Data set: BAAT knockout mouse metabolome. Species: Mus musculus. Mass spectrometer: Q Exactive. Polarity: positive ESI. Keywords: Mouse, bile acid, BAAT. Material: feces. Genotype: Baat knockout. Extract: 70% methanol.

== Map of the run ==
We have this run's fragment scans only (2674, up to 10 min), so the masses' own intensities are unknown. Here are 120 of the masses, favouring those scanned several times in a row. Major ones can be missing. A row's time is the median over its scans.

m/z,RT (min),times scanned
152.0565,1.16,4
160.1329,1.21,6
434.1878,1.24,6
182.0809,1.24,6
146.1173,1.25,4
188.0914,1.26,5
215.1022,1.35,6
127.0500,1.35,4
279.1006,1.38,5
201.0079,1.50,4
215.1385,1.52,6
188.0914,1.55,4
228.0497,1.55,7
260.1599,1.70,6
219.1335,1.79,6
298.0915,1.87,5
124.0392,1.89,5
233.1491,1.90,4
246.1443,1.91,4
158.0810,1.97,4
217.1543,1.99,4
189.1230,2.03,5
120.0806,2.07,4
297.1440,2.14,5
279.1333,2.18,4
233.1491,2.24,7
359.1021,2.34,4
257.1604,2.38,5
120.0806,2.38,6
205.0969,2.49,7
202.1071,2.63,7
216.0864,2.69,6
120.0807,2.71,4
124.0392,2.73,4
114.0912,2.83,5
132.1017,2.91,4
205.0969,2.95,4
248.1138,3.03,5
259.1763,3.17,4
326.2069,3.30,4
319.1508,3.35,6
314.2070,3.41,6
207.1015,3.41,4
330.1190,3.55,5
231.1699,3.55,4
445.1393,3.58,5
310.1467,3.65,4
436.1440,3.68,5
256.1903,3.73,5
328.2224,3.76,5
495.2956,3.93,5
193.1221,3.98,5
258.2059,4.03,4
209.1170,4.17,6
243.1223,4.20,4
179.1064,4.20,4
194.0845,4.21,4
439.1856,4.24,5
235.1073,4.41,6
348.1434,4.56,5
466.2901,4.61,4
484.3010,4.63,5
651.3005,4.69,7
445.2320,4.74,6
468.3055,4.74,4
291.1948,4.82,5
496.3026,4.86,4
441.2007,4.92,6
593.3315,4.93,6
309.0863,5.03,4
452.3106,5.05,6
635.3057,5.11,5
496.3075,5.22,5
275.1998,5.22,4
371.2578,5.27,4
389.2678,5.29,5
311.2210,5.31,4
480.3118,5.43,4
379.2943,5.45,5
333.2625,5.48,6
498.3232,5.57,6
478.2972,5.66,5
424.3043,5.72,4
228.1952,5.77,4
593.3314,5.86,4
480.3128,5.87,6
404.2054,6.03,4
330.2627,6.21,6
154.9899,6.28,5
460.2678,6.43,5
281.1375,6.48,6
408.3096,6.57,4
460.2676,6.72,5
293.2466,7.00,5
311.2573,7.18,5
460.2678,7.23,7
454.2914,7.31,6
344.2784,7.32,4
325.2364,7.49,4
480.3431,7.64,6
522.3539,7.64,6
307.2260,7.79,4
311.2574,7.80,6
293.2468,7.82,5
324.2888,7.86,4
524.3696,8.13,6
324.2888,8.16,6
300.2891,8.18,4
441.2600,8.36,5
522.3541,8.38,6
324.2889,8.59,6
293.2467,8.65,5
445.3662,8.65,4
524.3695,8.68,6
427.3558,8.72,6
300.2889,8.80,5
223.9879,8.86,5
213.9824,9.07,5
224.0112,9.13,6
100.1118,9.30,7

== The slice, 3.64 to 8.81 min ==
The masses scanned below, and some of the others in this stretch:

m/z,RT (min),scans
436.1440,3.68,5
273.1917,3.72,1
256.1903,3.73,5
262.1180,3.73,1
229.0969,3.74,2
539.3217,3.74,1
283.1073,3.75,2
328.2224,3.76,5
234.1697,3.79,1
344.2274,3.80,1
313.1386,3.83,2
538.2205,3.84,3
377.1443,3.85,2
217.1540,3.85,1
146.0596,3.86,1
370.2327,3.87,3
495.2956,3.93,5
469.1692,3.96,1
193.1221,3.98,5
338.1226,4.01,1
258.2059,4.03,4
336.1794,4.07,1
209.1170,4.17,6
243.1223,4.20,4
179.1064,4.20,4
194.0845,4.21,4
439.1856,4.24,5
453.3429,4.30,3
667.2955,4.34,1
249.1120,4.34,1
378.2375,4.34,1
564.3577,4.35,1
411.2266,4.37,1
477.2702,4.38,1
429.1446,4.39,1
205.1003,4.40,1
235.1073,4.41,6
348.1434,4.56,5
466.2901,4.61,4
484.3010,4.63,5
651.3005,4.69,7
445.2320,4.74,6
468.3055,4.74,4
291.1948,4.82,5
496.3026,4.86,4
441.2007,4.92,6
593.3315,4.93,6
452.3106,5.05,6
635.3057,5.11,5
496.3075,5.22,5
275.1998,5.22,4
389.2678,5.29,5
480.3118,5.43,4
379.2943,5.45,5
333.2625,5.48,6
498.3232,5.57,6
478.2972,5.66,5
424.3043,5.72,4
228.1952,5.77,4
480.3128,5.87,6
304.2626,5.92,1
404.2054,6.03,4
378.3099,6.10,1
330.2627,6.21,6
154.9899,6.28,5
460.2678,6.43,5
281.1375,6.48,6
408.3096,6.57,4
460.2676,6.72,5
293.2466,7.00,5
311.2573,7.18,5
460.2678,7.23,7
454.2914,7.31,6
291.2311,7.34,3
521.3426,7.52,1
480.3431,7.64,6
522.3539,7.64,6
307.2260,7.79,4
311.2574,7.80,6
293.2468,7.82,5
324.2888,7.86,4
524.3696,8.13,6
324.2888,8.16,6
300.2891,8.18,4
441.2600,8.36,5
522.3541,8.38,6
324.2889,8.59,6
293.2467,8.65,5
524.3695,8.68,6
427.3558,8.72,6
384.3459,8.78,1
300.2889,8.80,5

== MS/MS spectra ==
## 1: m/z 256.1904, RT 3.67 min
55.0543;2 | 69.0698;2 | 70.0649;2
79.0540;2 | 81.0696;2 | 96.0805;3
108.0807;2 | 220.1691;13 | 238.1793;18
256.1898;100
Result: Composition C14H26NO3+; not identified further.

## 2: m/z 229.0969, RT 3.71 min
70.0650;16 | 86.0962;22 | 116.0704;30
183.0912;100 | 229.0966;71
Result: Likely formula C13H12N2O2 ([M+H]+, ion C13H13N2O2+).
Chance of each structure for C13H12N2O2 [M+H]+:
- CC1=NC(C(=O)O)Cc2c1[nH]c1ccccc21: 43%
- 2-[1-(2-cyanoethyl)indol-3-yl]acetic acid, N#CCCn1cc(CC(=O)O)c2ccccc21: 3%
- something else: 54%

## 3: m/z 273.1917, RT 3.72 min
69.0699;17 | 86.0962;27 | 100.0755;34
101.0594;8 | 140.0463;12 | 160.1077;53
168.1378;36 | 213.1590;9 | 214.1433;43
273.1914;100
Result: Likely formula C12H24N4O3 ([M+H]+, ion C12H25N4O3+). Class: Carboxylic acids and derivatives.
Chance of each structure for C12H24N4O3 [M+H]+:
- CCC(C)C(NC(=O)CCCCNC(=N)N)C(=O)O (in silico): 18%
- CC(C)CC(NC(=O)CCCCNC(=N)N)C(=O)O (in silico): 4%
- something else: 78%

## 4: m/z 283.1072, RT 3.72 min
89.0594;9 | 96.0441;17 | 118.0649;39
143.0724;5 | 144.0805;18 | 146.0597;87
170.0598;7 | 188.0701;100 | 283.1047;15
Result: Composition C16H15N2O3+; not identified further.
Chance of each structure for C16H15N2O3 [M]+:
- O=C(O)C(Cc1c[nH]c2ccccc12)[n+]1cccc(O)c1 (in silico): 23%
- something else: 77%

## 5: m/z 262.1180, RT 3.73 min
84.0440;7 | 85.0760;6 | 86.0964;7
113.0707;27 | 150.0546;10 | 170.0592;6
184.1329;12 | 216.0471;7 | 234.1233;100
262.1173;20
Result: Likely formula C13H15N3O3 ([M+H]+, ion C13H16N3O3+). Class: Azolidines.

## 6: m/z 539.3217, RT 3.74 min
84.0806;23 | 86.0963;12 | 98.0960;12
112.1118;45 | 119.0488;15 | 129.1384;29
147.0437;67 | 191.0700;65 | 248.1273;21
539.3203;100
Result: Likely formula C30H42N4O5 ([M+H]+, ion C30H43N4O5+). A better scan would help confirm this.

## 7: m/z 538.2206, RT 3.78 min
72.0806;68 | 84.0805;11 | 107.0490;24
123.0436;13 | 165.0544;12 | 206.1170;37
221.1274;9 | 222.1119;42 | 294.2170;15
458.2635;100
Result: Likely formula C25H35N3O8S ([M+H]+, ion C25H36N3O8S+).

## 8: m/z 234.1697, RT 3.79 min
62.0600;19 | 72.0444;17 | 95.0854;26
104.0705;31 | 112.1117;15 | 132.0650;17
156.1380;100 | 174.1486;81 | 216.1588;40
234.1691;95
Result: Likely formula C11H23NO4 ([M+H]+, ion C11H24NO4+).
Chance of each structure for C11H23NO4 [M+H]+:
- CCCCCC(O)C(CC(=O)O)NCCO (in silico): 10%
- something else: 90%

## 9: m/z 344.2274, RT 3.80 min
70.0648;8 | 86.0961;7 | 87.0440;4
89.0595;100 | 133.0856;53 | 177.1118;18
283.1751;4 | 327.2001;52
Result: C14H30O8, seen as [M+NH4]+; assigned to heptaethylene glycol, OCCOCCOCCOCCOCCOCCOCCO. Class: Organooxygen compounds.
Chance of each structure for C14H30O8 [M+NH4]+:
- heptaethylene glycol, OCCOCCOCCOCCOCCOCCOCCO: 95%
- something else: 5%

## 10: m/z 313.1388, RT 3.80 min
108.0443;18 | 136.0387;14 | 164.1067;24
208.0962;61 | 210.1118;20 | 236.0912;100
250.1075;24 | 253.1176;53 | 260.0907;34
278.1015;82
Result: Composition C14H21N2O6+; not identified further. Class: Carboxylic acids and derivatives.

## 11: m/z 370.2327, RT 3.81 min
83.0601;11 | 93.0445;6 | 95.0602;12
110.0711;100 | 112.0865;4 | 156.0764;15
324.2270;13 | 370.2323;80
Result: Ion formula probably C18H32N3O5+. Class: Carboxylic acids and derivatives.

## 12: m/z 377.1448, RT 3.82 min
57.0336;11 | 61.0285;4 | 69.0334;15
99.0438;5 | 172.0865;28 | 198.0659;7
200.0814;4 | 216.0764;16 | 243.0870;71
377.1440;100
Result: Level 2: Riboflavin | C17H20N4O6 | [M+H]+ | Cc1cc2nc3c(=O)[nH]c(=O)nc-3n(CC(O)C(O)C(O)CO)c2cc1C. Compound class: Organoheterocyclic compounds / Pteridines and derivatives.

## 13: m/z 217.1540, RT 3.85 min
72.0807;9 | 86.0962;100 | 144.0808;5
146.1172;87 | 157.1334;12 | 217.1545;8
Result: Likely formula C10H20N2O3 ([M+H]+, ion C10H21N2O3+). Class: Carboxylic acids and derivatives.

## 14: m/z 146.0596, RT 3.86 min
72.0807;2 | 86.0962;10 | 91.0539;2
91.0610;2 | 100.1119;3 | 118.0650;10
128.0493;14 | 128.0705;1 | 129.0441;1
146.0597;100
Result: Composition C9H8NO+; not identified further. Class: Indoles and derivatives.

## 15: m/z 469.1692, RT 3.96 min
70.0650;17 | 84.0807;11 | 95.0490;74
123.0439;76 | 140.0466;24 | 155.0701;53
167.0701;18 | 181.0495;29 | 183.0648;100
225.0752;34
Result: Low-mass fragments fit 167.0701 C9H11O3+, 155.0701 C8H11O3+, 123.0439 C7H7O2+, 95.0490 C6H7O+, 70.0650 C4H8N+. Possible markers: 70.0650 (proline immonium).

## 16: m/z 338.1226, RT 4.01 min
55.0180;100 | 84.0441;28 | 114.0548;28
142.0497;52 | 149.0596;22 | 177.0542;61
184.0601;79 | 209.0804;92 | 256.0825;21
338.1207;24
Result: Likely formula C16H19NO7 ([M+H]+, ion C16H20NO7+).
Chance of each structure for C16H19NO7 [M+H]+:
- COc1cc(C(=O)CCN2C(=O)CCC2C(=O)O)cc(OC)c1O (in silico): 13%
- something else: 87%

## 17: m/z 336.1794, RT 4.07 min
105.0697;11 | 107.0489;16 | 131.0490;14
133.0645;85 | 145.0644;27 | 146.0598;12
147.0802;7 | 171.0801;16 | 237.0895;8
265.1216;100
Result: Fragment formulas: 265.1216 C18H17O2+, 145.0644 C10H9O+, 133.0645 C9H9O+, 107.0489 C7H7O+. Likely formula C18H22O5 ([M+NH4]+, ion C18H26NO5+).

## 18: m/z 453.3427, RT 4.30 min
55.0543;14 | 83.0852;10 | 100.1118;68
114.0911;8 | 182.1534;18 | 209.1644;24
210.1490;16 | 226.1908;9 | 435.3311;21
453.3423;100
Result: Composition C24H45N4O4+; not identified further. Class: Lactams.

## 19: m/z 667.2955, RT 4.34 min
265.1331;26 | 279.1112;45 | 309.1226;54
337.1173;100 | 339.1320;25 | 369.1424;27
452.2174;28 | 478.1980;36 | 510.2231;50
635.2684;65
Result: Likely formula C34H42N4O10 ([M+H]+, ion C34H43N4O10+).
Chance of each structure for C34H42N4O10 [M+H]+:
- COC(=O)C1C(=O)C2=C(C)C(CC3NC(=O)C(C)=C3CCO)=NC2C1c1[nH]c(CC2NC(=O)C(C(O)CO)=C2C)c(C)c1CCC(=O)O: 15%
- something else: 85%

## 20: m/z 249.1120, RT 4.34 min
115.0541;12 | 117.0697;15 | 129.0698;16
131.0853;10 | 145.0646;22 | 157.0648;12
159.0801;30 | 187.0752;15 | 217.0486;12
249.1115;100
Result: Composition C14H17O4+; not identified further.

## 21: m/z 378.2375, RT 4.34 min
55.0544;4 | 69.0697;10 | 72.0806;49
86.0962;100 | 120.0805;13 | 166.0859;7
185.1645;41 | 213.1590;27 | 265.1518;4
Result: Likely formula C20H31N3O4 ([M+H]+, ion C20H32N3O4+). Class: Polypeptides.
Chance of each structure for C20H31N3O4 [M+H]+:
- Ile-Val-Phe, CCC(C)C(N)C(=O)NC(C(=O)NC(Cc1ccccc1)C(=O)O)C(C)C: 44%
- Leu-Val-Phe, CC(C)CC(N)C(=O)NC(C(=O)NC(Cc1ccccc1)C(=O)O)C(C)C: 4%
- Val-Ile-Phe, CCC(C)C(NC(=O)C(N)C(C)C)C(=O)NC(Cc1ccccc1)C(=O)O: 3%
- something else: 49%

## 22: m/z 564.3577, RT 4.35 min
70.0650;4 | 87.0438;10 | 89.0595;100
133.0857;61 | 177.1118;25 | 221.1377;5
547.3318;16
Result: Formula C24H50O13, ion [M+NH4]+. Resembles dodecaethylene glycol (OCCOCCOCCOCCOCCOCCOCCOCCOCCOCCOCCOCCO) but not peak for peak; possibly an isomer. Belongs to Organic oxygen compounds > Organooxygen compounds.

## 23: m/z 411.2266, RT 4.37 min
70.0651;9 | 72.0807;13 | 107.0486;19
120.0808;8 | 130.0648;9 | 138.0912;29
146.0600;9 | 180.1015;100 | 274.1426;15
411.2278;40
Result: Likely formula C24H30N2O4 ([M+H]+, ion C24H31N2O4+).
Chance of each structure for C24H30N2O4 [M+H]+:
- 1-N,4-N-bis(2-phenoxyethyl)cyclohexane-1,4-dicarboxamide, O=C(NCCOc1ccccc1)C1CCC(C(=O)NCCOc2ccccc2)CC1: 35%
- something else: 65%

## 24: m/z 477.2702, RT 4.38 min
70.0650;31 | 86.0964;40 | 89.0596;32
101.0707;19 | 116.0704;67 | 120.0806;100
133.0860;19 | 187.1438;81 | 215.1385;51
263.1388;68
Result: Assigned product ions: 187.1438 C9H19N2O2+, 120.0806 C8H10N+. Likely formula C24H36N4O6 ([M+H]+, ion C24H37N4O6+). Class: Polypeptides.
Chance of each structure for C24H36N4O6 [M+H]+:
- CCC(C)C(NC(=O)C(N)C(C)O)C(=O)NC(Cc1ccccc1)C(=O)N1CCCC1C(=O)O (in silico): 19%
- CC(C)CC(NC(=O)C(N)C(C)O)C(=O)NC(Cc1ccccc1)C(=O)N1CCCC1C(=O)O (in silico): 3%
- something else: 78%

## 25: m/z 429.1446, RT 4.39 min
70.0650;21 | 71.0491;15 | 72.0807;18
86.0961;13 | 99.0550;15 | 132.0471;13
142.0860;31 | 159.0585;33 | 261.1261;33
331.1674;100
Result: Likely formula C15H29N2O8PS ([M+H]+, ion C15H30N2O8PS+). Class: Carboxylic acids and derivatives.
Chance of each structure for C15H29N2O8PS [M+H]+:
- butanoyl-4'-phosphopantetheine, CCCC(=O)SCCNC(=O)CCNC(=O)C(O)C(C)(C)COP(=O)(O)O: 48%
- something else: 52%

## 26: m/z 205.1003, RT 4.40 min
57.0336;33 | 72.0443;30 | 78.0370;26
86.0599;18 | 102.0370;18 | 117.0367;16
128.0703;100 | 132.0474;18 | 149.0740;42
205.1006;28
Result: Likely formula C8H16N2O2S ([M+H]+, ion C8H17N2O2S+). Class: Carboxylic acids and derivatives.
Chance of each structure for C8H16N2O2S [M+H]+:
- CCC(=O)NCCC(=O)NCCS (in silico): 10%
- something else: 90%

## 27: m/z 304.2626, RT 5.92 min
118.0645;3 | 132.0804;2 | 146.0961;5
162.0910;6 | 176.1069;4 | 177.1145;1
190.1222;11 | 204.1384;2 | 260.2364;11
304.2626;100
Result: Composition C20H34NO+; not identified further.

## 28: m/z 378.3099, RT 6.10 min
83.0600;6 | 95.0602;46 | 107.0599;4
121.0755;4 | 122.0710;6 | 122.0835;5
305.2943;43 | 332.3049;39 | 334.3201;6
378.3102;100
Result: C22H40N3O2+ fits the precursor's mass; [M+H]+ of C22H39N3O2. Structure not assigned.

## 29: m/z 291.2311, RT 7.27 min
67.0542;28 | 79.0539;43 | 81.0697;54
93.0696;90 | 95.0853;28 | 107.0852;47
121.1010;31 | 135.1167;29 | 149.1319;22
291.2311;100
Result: Assigned ions: 107.0852 C8H11+, 93.0696 C7H9+, 81.0697 C6H9+, 79.0539 C6H7+. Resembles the [M+H-H2O]+ spectrum of FA 18:3;O (m/z 277.2162); the precursor differs by +CH2. That gives C19H31O2+. Most simply one more CH2 (methylated form or homolog), position undetermined. The scaffold is a hypothesis.

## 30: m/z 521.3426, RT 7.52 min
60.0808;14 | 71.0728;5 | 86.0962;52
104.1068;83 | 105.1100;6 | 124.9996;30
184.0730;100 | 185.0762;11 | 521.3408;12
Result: Likely the lipid LPC 18:2 (C26H51NO7P, [M]+). The selected precursor is its M+1 isotope peak.

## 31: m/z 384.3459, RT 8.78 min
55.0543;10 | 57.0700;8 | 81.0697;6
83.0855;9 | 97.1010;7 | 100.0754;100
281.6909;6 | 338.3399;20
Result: Fragment formulas: 338.3399 C22H44NO+, 100.0754 C5H10NO+, 83.0855 C6H11+, 55.0543 C4H7+. Likely formula C23H45NO3 ([M+H]+, ion C23H46NO3+).

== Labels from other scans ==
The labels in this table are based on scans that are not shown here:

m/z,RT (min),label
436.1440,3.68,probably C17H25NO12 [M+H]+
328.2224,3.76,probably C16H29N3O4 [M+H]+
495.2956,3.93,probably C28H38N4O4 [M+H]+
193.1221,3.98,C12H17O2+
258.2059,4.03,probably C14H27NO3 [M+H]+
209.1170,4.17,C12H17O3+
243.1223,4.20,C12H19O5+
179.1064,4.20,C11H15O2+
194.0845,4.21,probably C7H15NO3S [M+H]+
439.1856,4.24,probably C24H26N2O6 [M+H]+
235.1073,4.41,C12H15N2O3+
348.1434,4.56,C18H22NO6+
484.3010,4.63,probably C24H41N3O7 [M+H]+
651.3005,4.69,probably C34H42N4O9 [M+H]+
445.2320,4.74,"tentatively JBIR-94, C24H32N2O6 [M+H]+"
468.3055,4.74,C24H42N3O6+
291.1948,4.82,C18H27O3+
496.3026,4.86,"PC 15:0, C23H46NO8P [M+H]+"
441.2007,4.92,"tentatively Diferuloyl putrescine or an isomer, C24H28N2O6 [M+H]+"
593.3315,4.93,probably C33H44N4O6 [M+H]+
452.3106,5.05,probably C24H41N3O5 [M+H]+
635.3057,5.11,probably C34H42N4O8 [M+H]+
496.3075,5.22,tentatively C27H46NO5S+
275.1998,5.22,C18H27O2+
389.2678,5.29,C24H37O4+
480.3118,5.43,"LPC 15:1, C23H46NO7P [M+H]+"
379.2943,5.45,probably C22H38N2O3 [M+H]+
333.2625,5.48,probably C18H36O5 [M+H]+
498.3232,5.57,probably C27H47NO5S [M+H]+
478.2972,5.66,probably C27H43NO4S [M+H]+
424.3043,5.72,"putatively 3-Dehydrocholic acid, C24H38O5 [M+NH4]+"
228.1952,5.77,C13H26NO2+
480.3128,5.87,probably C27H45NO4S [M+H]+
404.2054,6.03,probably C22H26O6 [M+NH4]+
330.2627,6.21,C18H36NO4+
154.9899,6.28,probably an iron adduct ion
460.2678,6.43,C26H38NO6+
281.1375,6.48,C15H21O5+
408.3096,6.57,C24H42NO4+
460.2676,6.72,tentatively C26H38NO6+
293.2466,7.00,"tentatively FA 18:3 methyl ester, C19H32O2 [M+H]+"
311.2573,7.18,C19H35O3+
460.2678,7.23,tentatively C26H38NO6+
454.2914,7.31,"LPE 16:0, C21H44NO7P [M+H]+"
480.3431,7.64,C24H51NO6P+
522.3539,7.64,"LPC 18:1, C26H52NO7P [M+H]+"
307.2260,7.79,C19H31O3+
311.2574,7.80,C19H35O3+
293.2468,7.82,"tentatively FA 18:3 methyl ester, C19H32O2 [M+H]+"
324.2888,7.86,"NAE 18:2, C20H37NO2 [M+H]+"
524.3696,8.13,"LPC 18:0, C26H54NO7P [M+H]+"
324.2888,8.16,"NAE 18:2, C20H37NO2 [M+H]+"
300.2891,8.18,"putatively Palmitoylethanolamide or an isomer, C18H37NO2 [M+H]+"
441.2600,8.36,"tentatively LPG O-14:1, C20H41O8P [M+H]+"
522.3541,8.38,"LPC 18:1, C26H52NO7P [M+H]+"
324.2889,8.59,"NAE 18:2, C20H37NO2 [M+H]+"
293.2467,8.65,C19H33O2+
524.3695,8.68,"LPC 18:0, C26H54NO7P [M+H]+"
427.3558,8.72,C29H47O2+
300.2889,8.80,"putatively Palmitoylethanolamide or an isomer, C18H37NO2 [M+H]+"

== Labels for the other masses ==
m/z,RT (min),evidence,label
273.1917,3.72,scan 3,probably C12H24N4O3 [M+H]+
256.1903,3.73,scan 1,C14H26NO3+
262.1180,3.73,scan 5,probably C13H15N3O3 [M+H]+
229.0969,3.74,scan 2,probably C13H12N2O2 [M+H]+
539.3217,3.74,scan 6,probably C30H42N4O5 [M+H]+
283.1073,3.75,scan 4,C16H15N2O3+
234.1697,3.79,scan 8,probably C11H23NO4 [M+H]+
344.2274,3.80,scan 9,"heptaethylene glycol, C14H30O8 [M+NH4]+, usually a lab contaminant"
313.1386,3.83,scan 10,C14H21N2O6+
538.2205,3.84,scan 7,probably C25H35N3O8S [M+H]+
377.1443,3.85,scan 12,"putatively Riboflavin, C17H20N4O6 [M+H]+"
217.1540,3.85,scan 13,probably C10H20N2O3 [M+H]+
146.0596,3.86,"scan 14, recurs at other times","C9H8NO+ (perhaps background, or a peak's tail)"
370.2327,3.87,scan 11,tentatively C18H32N3O5+
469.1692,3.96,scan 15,unlabelled
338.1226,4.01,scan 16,probably C16H19NO7 [M+H]+
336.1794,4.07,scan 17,probably C18H22O5 [M+NH4]+
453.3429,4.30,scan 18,C24H45N4O4+
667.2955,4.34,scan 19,probably C34H42N4O10 [M+H]+
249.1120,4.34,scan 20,C14H17O4+
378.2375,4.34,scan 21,probably C20H31N3O4 [M+H]+
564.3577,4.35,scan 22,"tentatively dodecaethylene glycol or an isomer, C24H50O13 [M+NH4]+, usually a lab contaminant"
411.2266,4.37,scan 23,probably C24H30N2O4 [M+H]+
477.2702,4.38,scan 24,probably C24H36N4O6 [M+H]+
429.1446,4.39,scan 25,probably C15H29N2O8PS [M+H]+
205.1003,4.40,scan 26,probably C8H16N2O2S [M+H]+
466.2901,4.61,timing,probably [M+H-H2O]+ of the molecule that gives 484.3010 (C24H41N3O7)
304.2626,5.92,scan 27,C20H34NO+
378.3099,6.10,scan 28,probably C22H39N3O2 [M+H]+
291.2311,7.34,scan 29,C19H31O2+
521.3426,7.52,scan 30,perhaps an isotope peak of C26H51NO7P+
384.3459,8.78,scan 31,probably C23H45NO3 [M+H]+

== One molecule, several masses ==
- At 4.63 min, 2 masses probably come from one molecule, C24H41N3O7: 484.3010 [M+H]+ and 466.2901 [M+H-H2O]+.